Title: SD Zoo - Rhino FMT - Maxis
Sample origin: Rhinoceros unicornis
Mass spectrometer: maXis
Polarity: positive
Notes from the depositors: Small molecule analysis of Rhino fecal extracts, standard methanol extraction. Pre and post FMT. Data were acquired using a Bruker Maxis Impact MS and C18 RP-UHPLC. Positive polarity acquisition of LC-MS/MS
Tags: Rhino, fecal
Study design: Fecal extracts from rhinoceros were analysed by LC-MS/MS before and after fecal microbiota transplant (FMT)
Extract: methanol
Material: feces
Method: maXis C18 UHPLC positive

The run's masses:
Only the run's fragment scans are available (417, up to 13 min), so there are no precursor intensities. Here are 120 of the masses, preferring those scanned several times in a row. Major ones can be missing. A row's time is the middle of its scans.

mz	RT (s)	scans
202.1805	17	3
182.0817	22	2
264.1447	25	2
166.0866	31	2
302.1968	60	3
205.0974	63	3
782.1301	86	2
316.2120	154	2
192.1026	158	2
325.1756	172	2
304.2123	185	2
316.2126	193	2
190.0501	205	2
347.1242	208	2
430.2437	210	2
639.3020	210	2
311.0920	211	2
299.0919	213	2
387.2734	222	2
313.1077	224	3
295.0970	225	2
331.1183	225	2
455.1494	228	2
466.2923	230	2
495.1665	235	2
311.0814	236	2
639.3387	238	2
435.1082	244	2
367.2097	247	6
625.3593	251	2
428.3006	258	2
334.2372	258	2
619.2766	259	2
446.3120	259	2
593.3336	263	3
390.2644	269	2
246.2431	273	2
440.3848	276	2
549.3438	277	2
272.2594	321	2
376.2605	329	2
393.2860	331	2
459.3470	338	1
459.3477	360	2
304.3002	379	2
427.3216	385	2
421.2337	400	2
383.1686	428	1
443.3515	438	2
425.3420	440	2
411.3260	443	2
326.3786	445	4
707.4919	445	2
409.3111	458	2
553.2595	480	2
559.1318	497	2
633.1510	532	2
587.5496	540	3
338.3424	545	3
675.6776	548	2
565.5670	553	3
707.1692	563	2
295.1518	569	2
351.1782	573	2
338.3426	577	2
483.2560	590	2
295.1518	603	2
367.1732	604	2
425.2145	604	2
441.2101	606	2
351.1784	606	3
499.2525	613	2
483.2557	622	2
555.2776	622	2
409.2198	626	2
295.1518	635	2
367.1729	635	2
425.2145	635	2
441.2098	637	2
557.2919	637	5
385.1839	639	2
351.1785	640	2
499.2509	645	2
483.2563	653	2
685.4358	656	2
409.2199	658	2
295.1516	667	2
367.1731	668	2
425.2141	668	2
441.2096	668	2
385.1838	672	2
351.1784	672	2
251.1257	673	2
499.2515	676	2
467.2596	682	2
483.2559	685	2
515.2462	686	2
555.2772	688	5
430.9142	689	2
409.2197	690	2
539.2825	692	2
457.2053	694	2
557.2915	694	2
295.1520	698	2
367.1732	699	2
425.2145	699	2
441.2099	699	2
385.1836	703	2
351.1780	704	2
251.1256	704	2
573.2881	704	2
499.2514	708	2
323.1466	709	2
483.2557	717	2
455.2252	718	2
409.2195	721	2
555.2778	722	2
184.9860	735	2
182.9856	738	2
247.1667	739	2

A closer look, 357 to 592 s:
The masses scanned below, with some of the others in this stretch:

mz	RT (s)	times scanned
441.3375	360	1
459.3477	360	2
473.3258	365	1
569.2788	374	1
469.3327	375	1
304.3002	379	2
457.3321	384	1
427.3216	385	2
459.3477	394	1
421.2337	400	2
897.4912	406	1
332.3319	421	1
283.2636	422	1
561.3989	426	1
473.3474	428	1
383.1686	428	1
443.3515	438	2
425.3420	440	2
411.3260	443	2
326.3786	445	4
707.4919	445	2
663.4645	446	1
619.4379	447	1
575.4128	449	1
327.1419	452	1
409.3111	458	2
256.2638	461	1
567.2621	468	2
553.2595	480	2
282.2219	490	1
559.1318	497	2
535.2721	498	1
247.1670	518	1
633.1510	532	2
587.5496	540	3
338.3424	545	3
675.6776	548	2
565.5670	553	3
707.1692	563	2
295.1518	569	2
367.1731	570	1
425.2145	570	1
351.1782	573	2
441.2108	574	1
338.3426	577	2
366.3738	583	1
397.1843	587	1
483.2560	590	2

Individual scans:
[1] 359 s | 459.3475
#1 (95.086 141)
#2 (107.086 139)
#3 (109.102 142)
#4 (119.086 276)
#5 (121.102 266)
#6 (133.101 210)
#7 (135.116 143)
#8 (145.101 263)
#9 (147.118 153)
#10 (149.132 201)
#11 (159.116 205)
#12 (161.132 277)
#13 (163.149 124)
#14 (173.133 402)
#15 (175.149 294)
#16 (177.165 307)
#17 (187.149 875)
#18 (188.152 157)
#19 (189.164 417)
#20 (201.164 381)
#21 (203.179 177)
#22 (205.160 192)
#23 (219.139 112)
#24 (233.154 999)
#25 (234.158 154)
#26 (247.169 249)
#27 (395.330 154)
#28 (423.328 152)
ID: C29H47O4+; most likely C29H46O4 as [M+H]+. No structure assigned. Estimated probability 0.99. Class: Prenol lipids.
Assigned peaks: 95.086: C7H11+; 107.086: C8H11+; 109.102: C8H13+; 119.086: C9H11+; 121.102: C9H13+; 133.101: C10H13+; 145.101: C11H13+; 147.118: C11H15+; 149.132: C11H17+; 161.132: C12H17+; 163.149: C12H19+; 173.133: C13H17+; 175.149: C13H19+; 177.165: C13H21+; 187.149: C14H19+; 189.164: C14H21+; 201.164: C15H21+; 203.179: C15H23+; 205.160: C14H21O+; 219.139: C14H19O2+; 233.154: C15H21O2+; 247.169: C16H23O2+; 423.328: C29H43O2+

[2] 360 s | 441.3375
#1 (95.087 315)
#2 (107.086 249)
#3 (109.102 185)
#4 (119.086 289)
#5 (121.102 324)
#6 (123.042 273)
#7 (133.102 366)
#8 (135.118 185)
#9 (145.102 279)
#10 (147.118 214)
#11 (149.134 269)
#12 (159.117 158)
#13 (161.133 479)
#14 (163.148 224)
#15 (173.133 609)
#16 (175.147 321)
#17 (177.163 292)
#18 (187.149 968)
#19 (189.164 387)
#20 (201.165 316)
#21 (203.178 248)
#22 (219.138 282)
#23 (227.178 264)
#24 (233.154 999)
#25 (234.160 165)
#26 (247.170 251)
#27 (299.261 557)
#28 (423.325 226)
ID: Comes out with scan 1, and together they fit one molecule, C29H46O4, as [M+H]+ there and [M+H-H2O]+ here. That would make the ion C29H45O3+.
Assigned peaks: 107.086: C8H11+; 109.102: C8H13+; 119.086: C9H11+; 121.102: C9H13+; 133.102: C10H13+; 135.118: C10H15+; 145.102: C11H13+; 147.118: C11H15+; 149.134: C11H17+; 159.117: C12H15+; 161.133: C12H17+; 173.133: C13H17+; 187.149: C14H19+; 189.164: C14H21+; 201.165: C15H21+; 219.138: C14H19O2+; 233.154: C15H21O2+; 247.170: C16H23O2+; 299.261: C18H35O3+

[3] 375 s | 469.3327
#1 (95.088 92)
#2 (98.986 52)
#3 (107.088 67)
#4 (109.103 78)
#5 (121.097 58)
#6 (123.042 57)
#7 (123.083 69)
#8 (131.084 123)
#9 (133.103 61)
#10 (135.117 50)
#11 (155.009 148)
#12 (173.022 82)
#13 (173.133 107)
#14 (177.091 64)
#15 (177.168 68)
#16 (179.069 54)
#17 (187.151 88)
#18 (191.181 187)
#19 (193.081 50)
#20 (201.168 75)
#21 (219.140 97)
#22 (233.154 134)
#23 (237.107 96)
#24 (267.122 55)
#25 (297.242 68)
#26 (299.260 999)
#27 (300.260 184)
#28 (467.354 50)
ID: Ion formula C30H45O4+; adduct and structure open. Estimated probability 0.98.
Chance of each structure: Quillaic acid, CC1(C)CCC2(C(=O)O)C(O)CC3(C)C(=CCC4C5(C)CCC(O)C(C)(C=O)C5CCC43C)C2C1 as [M+H-H2O]+: 0.06; Glabrolide, CC12CC(OC1=O)C1(C)CCC3(C)C(=CC(=O)C4C5(C)CCC(O)C(C)(C)C5CCC43C)C1C2 as [M+H]+: 0.04; none of these: 0.90
Assigned peaks: 109.103: C8H13+; 135.117: C10H15+; 173.133: C13H17+; 191.181: C14H23+; 219.140: C14H19O2+; 233.154: C15H21O2+; 297.242: C18H33O3+; 299.260: C18H35O3+

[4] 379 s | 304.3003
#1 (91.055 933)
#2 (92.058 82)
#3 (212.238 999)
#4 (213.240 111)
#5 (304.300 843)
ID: Benzododecinium, CCCCCCCCCCCC[N+](C)(C)Cc1ccccc1 or a close isomer (C21H38N, [M]+). Estimated probability 0.96. Class: Benzene and substituted derivatives.
Assigned peaks: 91.055: C7H7+; 212.238: C14H30N+; 304.300: C21H38N+ (precursor)

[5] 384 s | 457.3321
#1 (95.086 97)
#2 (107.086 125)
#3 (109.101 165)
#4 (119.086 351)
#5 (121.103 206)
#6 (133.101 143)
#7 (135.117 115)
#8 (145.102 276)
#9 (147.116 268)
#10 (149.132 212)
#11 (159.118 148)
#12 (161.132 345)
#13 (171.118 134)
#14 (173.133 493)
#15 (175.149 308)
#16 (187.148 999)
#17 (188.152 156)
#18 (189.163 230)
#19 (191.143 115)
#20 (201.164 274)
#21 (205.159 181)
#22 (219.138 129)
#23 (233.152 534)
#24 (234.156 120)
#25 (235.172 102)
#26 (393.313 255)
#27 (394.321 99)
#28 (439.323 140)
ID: C29H45O4+; most likely C29H44O4 as [M+H]+. No structure assigned. Estimated probability 0.84.
Chance of each structure for C29H44O4 [M+H]+: 30-Norhederagenin, C=C1CCC2(C(=O)O)CCC3(C)C(=CCC4C5(C)CCC(O)C(C)(CO)C5CCC43C)C2C1: 0.19; CC1CCCC2(C(=O)O)CCC3(C)C(=CCC4C5(C)CC(O)C(=O)C(C)(C)C5CCC43C)C12: 0.04; none of these: 0.77
Assigned peaks: 95.086: C7H11+; 107.086: C8H11+; 109.101: C8H13+; 119.086: C9H11+; 133.101: C10H13+; 135.117: C10H15+; 145.102: C11H13+; 149.132: C11H17+; 159.118: C12H15+; 161.132: C12H17+; 171.118: C13H15+; 173.133: C13H17+; 175.149: C13H19+; 187.148: C14H19+; 191.143: C13H19O+; 201.164: C15H21+; 205.159: C14H21O+; 219.138: C14H19O2+; 439.323: C29H43O3+

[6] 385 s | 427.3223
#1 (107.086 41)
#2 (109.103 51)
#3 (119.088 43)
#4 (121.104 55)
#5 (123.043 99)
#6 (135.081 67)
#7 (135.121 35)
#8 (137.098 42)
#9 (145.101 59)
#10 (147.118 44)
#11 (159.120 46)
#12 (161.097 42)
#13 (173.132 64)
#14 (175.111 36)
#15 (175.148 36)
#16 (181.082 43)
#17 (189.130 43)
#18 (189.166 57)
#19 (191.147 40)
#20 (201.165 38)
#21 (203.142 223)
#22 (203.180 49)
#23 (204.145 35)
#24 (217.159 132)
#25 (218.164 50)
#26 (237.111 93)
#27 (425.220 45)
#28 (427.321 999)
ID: Best ion formula, uncertain: C28H43O3+.

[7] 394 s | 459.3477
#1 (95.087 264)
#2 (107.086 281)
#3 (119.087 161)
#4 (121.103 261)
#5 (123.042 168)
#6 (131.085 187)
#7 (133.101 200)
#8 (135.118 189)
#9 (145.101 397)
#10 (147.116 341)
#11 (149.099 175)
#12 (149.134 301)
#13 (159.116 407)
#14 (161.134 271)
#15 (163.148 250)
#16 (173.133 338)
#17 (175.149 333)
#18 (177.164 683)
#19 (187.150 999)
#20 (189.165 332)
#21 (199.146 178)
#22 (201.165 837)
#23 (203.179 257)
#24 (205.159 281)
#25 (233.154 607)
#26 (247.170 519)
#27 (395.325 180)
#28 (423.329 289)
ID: C29H47O4+; most likely C29H46O4 as [M+H]+. No structure assigned. Estimated probability 0.98. Class: Prenol lipids.
Assigned peaks: 95.087: C7H11+; 107.086: C8H11+; 119.087: C9H11+; 121.103: C9H13+; 131.085: C10H11+; 133.101: C10H13+; 135.118: C10H15+; 145.101: C11H13+; 149.134: C11H17+; 161.134: C12H17+; 163.148: C12H19+; 173.133: C13H17+; 175.149: C13H19+; 177.164: C13H21+; 189.165: C14H21+; 201.165: C15H21+; 205.159: C14H21O+; 233.154: C15H21O2+; 247.170: C16H23O2+; 423.329: C29H43O2+

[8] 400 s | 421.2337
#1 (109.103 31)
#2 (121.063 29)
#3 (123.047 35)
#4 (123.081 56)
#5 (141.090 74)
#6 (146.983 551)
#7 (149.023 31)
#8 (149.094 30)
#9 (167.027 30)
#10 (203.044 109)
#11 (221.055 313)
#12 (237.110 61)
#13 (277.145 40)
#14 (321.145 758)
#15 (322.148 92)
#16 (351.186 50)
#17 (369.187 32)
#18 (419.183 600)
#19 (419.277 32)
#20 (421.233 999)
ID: C18H39NaO7P+; most likely C18H39O7P as [M+Na]+. No structure assigned. Estimated probability 0.95. Class: Organic phosphoric acids and derivatives.
Chance of each structure for C18H39O7P [M+Na]+: Tri(butoxyethyl)phosphate, CCCCOCCOP(=O)(OCCOCCCC)OCCOCCCC: 0.16; none of these: 0.84
Assigned peaks: 109.103: C8H13+; 123.081: C8H11O+; 141.090: C6H14NaO2+; 146.983: C2H5NaO4P+; 203.044: C6H13NaO4P+; 221.055: C6H15NaO5P+; 321.145: C12H27NaO6P+; 421.233: C18H39NaO7P+ (precursor)

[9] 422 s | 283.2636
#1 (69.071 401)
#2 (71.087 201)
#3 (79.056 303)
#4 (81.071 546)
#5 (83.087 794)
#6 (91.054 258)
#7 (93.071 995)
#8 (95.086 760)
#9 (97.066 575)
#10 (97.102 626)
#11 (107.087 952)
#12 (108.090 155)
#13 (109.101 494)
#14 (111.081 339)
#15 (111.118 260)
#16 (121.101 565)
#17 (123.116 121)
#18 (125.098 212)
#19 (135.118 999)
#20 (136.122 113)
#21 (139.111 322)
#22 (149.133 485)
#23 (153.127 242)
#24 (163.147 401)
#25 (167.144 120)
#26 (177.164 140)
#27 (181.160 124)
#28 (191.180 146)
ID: C18H35O2+; most likely C18H34O2 as [M+H]+. No structure assigned. Estimated probability 0.85. Class: Fatty Acyls.
Assigned peaks: 71.087: C5H11+; 81.071: C6H9+; 83.087: C6H11+; 91.054: C7H7+; 93.071: C7H9+; 95.086: C7H11+; 97.102: C7H13+; 107.087: C8H11+; 109.101: C8H13+; 111.081: C7H11O+; 111.118: C8H15+; 121.101: C9H13+; 135.118: C10H15+; 139.111: C9H15O+; 149.133: C11H17+; 167.144: C11H19O+; 181.160: C12H21O+

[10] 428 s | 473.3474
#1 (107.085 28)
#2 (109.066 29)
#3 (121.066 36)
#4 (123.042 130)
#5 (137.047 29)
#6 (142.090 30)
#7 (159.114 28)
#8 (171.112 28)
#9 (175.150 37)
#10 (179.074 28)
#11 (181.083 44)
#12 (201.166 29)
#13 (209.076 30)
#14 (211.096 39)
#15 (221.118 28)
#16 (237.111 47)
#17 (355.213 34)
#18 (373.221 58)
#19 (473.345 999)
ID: Fragments with one fitting formula: 121.066 C8H9O+, 109.066 C7H9O+, 107.085 C8H11+.

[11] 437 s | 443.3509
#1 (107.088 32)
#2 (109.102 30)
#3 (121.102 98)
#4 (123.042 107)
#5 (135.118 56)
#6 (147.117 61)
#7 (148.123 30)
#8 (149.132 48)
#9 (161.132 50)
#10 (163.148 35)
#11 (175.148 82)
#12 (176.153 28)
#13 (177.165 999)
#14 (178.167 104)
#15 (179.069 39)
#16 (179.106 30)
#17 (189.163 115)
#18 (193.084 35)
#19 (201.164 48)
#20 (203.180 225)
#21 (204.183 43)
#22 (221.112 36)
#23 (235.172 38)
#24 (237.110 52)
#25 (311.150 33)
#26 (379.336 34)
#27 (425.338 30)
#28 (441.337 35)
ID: C29H47O3+; most likely C29H46O3 as [M+H]+. No structure assigned. Estimated probability 0.84. Class: Prenol lipids.
Assigned peaks: 121.102: C9H13+; 135.118: C10H15+; 147.117: C11H15+; 175.148: C13H19+; 177.165: C13H21+; 201.164: C15H21+; 203.180: C15H23+

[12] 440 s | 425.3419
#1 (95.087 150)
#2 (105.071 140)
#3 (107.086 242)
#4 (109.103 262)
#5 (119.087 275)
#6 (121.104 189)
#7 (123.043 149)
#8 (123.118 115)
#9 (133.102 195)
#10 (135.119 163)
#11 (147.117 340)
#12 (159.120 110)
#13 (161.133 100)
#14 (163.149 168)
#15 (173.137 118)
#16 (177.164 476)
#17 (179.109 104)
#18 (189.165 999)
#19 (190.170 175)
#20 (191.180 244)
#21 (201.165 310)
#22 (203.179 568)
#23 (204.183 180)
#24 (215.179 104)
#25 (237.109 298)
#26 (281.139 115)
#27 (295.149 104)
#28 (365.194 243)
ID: Appears at about the same time as scan 11, and together they fit one molecule, C29H46O3, as [M+H]+ there and [M+H-H2O]+ here. So this ion is probably C29H45O2+.
Assigned peaks: 95.087: C7H11+; 105.071: C8H9+; 107.086: C8H11+; 109.103: C8H13+; 119.087: C9H11+; 123.118: C9H15+; 133.102: C10H13+; 147.117: C11H15+; 161.133: C12H17+; 163.149: C12H19+; 177.164: C13H21+; 189.165: C14H21+; 191.180: C14H23+; 201.165: C15H21+

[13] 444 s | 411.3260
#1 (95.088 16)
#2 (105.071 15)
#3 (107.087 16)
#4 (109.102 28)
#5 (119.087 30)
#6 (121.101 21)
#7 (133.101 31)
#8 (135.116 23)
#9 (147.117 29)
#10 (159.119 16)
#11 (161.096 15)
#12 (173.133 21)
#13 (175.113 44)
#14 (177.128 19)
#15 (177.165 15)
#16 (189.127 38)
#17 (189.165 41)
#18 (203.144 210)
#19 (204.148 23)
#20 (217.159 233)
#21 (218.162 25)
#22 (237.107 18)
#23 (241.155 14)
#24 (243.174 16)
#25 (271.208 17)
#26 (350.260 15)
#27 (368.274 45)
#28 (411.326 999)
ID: Ion formula C28H43O2+; adduct and structure open. Estimated probability 0.99.
Assigned peaks: 105.071: C8H9+; 109.102: C8H13+; 121.101: C9H13+; 133.101: C10H13+; 147.117: C11H15+; 161.096: C11H13O+; 173.133: C13H17+; 175.113: C12H15O+; 177.128: C12H17O+; 177.165: C13H21+; 189.165: C14H21+; 203.144: C14H19O+; 217.159: C15H21O+; 243.174: C17H23O+; 271.208: C19H27O+; 368.274: C25H36O2+•; 411.326: C28H43O2+ (precursor)

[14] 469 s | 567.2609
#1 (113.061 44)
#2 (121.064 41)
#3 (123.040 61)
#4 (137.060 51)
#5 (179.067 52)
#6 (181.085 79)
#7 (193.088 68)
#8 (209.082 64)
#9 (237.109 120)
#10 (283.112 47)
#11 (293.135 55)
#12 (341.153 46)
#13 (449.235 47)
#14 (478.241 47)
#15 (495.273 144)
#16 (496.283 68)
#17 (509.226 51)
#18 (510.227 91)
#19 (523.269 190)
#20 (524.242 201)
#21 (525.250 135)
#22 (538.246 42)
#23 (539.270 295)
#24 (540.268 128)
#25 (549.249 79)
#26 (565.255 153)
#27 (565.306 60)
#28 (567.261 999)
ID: Best ion formula, uncertain: C33H35N4O5+. Estimated probability 0.66. Class: Tetrapyrroles and derivatives.
Assigned peaks: 137.060: C8H9O2+; 179.067: C5H11N2O5+; 181.085: C8H11N3O2+•; 193.088: C11H13O3+; 209.082: C11H13O4+; 283.112: C21H15O+; 293.135: C23H17+; 478.241: C32H32NO3+; 510.227: C30H30N4O4+•; 524.242: C31H32N4O4+•; 525.250: C31H33N4O4+; 539.270: C32H35N4O4+

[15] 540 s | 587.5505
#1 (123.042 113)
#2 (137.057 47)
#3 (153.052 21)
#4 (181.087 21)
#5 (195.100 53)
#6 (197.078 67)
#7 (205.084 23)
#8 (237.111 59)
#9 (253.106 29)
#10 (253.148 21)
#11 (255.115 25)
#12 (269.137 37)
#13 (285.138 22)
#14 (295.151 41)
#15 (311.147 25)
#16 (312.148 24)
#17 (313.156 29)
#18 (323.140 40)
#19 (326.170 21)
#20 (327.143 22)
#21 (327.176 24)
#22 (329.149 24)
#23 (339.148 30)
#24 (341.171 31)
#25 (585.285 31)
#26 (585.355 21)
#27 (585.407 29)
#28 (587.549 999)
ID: Best ion formula, uncertain: C36H72N2NaO2+. This ion alone may not settle the call.

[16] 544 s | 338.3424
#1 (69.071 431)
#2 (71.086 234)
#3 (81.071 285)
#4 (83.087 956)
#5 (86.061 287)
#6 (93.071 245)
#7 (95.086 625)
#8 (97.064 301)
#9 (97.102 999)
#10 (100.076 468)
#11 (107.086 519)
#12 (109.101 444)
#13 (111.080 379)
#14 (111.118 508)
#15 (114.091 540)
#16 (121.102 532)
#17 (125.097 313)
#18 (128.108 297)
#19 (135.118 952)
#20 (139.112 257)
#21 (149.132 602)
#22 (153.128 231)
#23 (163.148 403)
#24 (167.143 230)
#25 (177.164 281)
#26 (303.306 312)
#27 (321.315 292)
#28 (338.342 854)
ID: Ion formula C22H44NO+; adduct and structure open. Estimated probability 1.00. Class: Fatty Acyls.
Assigned peaks: 69.071: C5H9+; 71.086: C5H11+; 81.071: C6H9+; 83.087: C6H11+; 86.061: C4H8NO+; 95.086: C7H11+; 97.064: C6H9O+; 97.102: C7H13+; 100.076: C5H10NO+; 107.086: C8H11+; 109.101: C8H13+; 111.080: C7H11O+; 111.118: C8H15+; 121.102: C9H13+; 125.097: C8H13O+; 128.108: C7H14NO+; 135.118: C10H15+; 139.112: C9H15O+; 149.132: C11H17+; 153.128: C10H17O+; 163.148: C12H19+; 303.306: C22H39+; 321.315: C22H41O+; 338.342: C22H44NO+ (precursor)

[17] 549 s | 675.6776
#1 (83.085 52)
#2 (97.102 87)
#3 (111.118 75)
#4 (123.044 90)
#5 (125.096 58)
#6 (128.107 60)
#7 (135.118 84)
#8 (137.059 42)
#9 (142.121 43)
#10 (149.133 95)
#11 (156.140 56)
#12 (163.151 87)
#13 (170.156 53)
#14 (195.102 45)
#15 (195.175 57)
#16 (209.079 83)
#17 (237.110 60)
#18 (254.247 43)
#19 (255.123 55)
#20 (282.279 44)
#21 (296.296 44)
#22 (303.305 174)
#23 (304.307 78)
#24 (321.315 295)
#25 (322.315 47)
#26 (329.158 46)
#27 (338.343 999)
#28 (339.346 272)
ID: Ion formula C44H87N2O2+; adduct and structure open. Estimated probability 0.99. Class: Fatty Acyls.
Assigned peaks: 83.085: C6H11+; 97.102: C7H13+; 111.118: C8H15+; 125.096: C8H13O+; 128.107: C7H14NO+; 135.118: C10H15+; 149.133: C11H17+; 156.140: C9H18NO+; 195.175: C13H23O+; 282.279: C18H36NO+; 296.296: C19H38NO+; 303.305: C22H39+; 338.343: C22H44NO+

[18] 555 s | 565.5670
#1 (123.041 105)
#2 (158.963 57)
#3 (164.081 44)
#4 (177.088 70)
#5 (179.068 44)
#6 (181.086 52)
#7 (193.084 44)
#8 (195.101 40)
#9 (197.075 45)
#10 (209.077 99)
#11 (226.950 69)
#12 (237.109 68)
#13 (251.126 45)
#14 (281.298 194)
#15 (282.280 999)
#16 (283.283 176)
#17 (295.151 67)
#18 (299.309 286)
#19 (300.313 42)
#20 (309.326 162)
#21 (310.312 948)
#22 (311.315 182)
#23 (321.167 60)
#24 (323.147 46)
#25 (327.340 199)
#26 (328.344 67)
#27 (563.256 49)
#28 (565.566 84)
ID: [M+H]+ of C36H72N2O2; probably N-[2-(hexadecanoylamino)ethyl]octadecanamide, CCCCCCCCCCCCCCCCCC(=O)NCCNC(=O)CCCCCCCCCCCCCCC or a near isomer. Estimated probability 0.70.
Assigned peaks: 281.298: C18H37N2+; 282.280: C18H36NO+; 299.309: C18H39N2O+; 309.326: C20H41N2+; 310.312: C20H40NO+; 327.340: C20H43N2O+; 565.566: C36H73N2O2+ (precursor)

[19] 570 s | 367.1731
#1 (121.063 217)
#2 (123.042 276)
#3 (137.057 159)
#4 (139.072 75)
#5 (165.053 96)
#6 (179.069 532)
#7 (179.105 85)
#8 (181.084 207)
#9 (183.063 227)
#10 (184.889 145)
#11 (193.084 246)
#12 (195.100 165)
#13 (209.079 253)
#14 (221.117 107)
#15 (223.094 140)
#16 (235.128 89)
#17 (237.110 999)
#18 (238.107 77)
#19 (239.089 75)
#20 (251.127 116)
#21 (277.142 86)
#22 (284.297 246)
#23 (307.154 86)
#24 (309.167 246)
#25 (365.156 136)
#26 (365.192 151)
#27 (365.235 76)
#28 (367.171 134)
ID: Best ion formula, uncertain: C17H28NaO7+. A better scan would help confirm this. Estimated probability 0.70.
Assigned peaks: 121.063: C6H10NaO+; 165.053: C7H10NaO3+; 179.069: C8H12NaO3+; 179.105: C9H16NaO2+; 181.084: C8H14NaO3+; 193.084: C9H14NaO3+; 195.100: C9H16NaO3+; 209.079: C9H14NaO4+; 221.117: C13H17O3+; 239.089: C10H16NaO5+; 251.127: C12H20NaO4+; 277.142: C14H22NaO4+; 367.171: C17H28NaO7+ (precursor)

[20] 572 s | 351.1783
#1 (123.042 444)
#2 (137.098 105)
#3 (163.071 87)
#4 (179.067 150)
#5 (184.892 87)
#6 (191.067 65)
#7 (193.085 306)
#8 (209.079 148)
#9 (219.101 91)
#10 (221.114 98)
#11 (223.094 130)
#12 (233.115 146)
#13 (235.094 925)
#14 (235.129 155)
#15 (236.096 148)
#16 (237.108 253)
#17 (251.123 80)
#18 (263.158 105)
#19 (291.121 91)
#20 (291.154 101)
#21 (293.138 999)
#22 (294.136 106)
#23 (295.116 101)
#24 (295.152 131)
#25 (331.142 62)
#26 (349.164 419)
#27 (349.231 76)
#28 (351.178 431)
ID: C17H28NaO6+; most likely C17H28O6 as [M+Na]+. No structure assigned. Estimated probability 0.82.
Assigned peaks: 193.085: C9H14NaO3+; 209.079: C9H14NaO4+; 219.101: C11H16NaO3+; 223.094: C10H16NaO4+; 233.115: C12H18NaO3+; 235.094: C11H16NaO4+; 291.121: C14H20NaO5+; 293.138: C14H22NaO5+; 295.116: C13H20NaO6+; 295.152: C14H24NaO5+; 351.178: C17H28NaO6+ (precursor)

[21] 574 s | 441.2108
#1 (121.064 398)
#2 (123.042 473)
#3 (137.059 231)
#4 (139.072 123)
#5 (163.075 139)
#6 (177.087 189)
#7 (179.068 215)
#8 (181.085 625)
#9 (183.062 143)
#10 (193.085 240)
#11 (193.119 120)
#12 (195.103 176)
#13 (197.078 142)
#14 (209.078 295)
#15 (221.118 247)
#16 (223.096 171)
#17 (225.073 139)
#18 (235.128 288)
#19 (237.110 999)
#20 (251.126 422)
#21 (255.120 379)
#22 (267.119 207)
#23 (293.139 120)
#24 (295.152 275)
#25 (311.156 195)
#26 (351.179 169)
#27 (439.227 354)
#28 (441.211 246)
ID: C20H34NaO9+; most likely C20H34O9 as [M+Na]+. No structure assigned. A better scan would help confirm this. Estimated probability 0.80.
Assigned peaks: 121.064: C6H10NaO+; 163.075: C10H11O2+; 179.068: C8H12NaO3+; 181.085: C8H14NaO3+; 193.085: C9H14NaO3+; 195.103: C11H15O3+; 221.118: C13H17O3+; 251.126: C12H20NaO4+; 293.139: C14H22NaO5+; 295.152: C14H24NaO5+; 351.179: C17H28NaO6+; 441.211: C20H34NaO9+ (precursor)

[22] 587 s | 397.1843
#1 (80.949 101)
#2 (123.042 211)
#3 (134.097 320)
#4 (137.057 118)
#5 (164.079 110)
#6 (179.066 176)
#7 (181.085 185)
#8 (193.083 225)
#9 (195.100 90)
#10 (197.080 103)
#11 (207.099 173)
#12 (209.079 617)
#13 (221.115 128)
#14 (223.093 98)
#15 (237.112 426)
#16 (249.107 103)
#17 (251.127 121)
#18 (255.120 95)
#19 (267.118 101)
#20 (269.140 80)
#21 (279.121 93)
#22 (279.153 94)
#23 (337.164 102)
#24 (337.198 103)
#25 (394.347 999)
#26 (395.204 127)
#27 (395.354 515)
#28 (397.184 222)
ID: Best ion formula, uncertain: C18H30NaO8+.

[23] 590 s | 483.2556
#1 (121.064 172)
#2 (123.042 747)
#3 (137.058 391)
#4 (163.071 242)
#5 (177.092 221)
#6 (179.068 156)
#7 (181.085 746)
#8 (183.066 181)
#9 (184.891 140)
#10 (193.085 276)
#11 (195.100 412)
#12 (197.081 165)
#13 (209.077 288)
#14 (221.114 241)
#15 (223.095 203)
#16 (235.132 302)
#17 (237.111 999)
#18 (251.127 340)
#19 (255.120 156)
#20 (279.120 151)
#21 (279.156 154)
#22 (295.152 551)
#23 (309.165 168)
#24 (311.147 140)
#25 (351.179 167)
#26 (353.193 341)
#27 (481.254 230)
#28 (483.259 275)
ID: Not annotated.

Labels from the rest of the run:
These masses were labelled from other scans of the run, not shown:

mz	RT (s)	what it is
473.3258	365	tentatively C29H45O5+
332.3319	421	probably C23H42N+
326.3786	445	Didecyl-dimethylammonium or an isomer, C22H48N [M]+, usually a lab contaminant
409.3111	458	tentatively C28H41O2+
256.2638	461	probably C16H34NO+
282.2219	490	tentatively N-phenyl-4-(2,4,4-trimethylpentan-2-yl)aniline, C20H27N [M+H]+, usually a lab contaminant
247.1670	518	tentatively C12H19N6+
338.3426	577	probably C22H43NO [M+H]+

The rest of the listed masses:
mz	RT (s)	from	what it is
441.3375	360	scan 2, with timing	probably [M+H-H2O]+ of the molecule that gives 459.3477 (C29H46O4)
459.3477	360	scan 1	probably C29H46O4 [M+H]+
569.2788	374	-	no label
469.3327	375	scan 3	C30H45O4+
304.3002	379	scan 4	Benzododecinium or an isomer, C21H38N [M]+, usually a lab contaminant
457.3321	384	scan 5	probably C29H44O4 [M+H]+
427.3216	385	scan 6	tentatively C28H43O3+
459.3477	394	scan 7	probably C29H46O4 [M+H]+
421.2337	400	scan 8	probably C18H39O7P [M+Na]+
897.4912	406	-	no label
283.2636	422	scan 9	probably C18H34O2 [M+H]+
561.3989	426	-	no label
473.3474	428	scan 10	no label
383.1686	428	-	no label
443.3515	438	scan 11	probably C29H46O3 [M+H]+
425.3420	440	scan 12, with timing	probably [M+H-H2O]+ of the molecule that gives 443.3515 (C29H46O3)
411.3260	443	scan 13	C28H43O2+
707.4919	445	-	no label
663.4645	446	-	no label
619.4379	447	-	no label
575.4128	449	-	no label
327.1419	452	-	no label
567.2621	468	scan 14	tentatively C33H35N4O5+
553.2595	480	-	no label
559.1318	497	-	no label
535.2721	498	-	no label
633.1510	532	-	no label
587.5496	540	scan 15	tentatively C36H72N2NaO2+
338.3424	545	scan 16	C22H44NO+
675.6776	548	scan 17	C44H87N2O2+
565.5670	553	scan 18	likely N-[2-(hexadecanoylamino)ethyl]octadecanamide or an isomer, C36H72N2O2 [M+H]+, usually a lab contaminant
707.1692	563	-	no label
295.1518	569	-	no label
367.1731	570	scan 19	tentatively C17H28NaO7+
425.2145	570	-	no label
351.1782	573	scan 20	probably C17H28O6 [M+Na]+
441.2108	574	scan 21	probably C20H34O9 [M+Na]+
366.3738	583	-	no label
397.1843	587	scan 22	tentatively C18H30NaO8+
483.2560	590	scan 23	no label

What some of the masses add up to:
- At 360 s, 2 masses probably come from one molecule, C29H46O4: 459.3477 [M+H]+ and 441.3375 [M+H-H2O]+.
- At 438 s, 2 masses probably come from one molecule, C29H46O3: 443.3515 [M+H]+ and 425.3420 [M+H-H2O]+.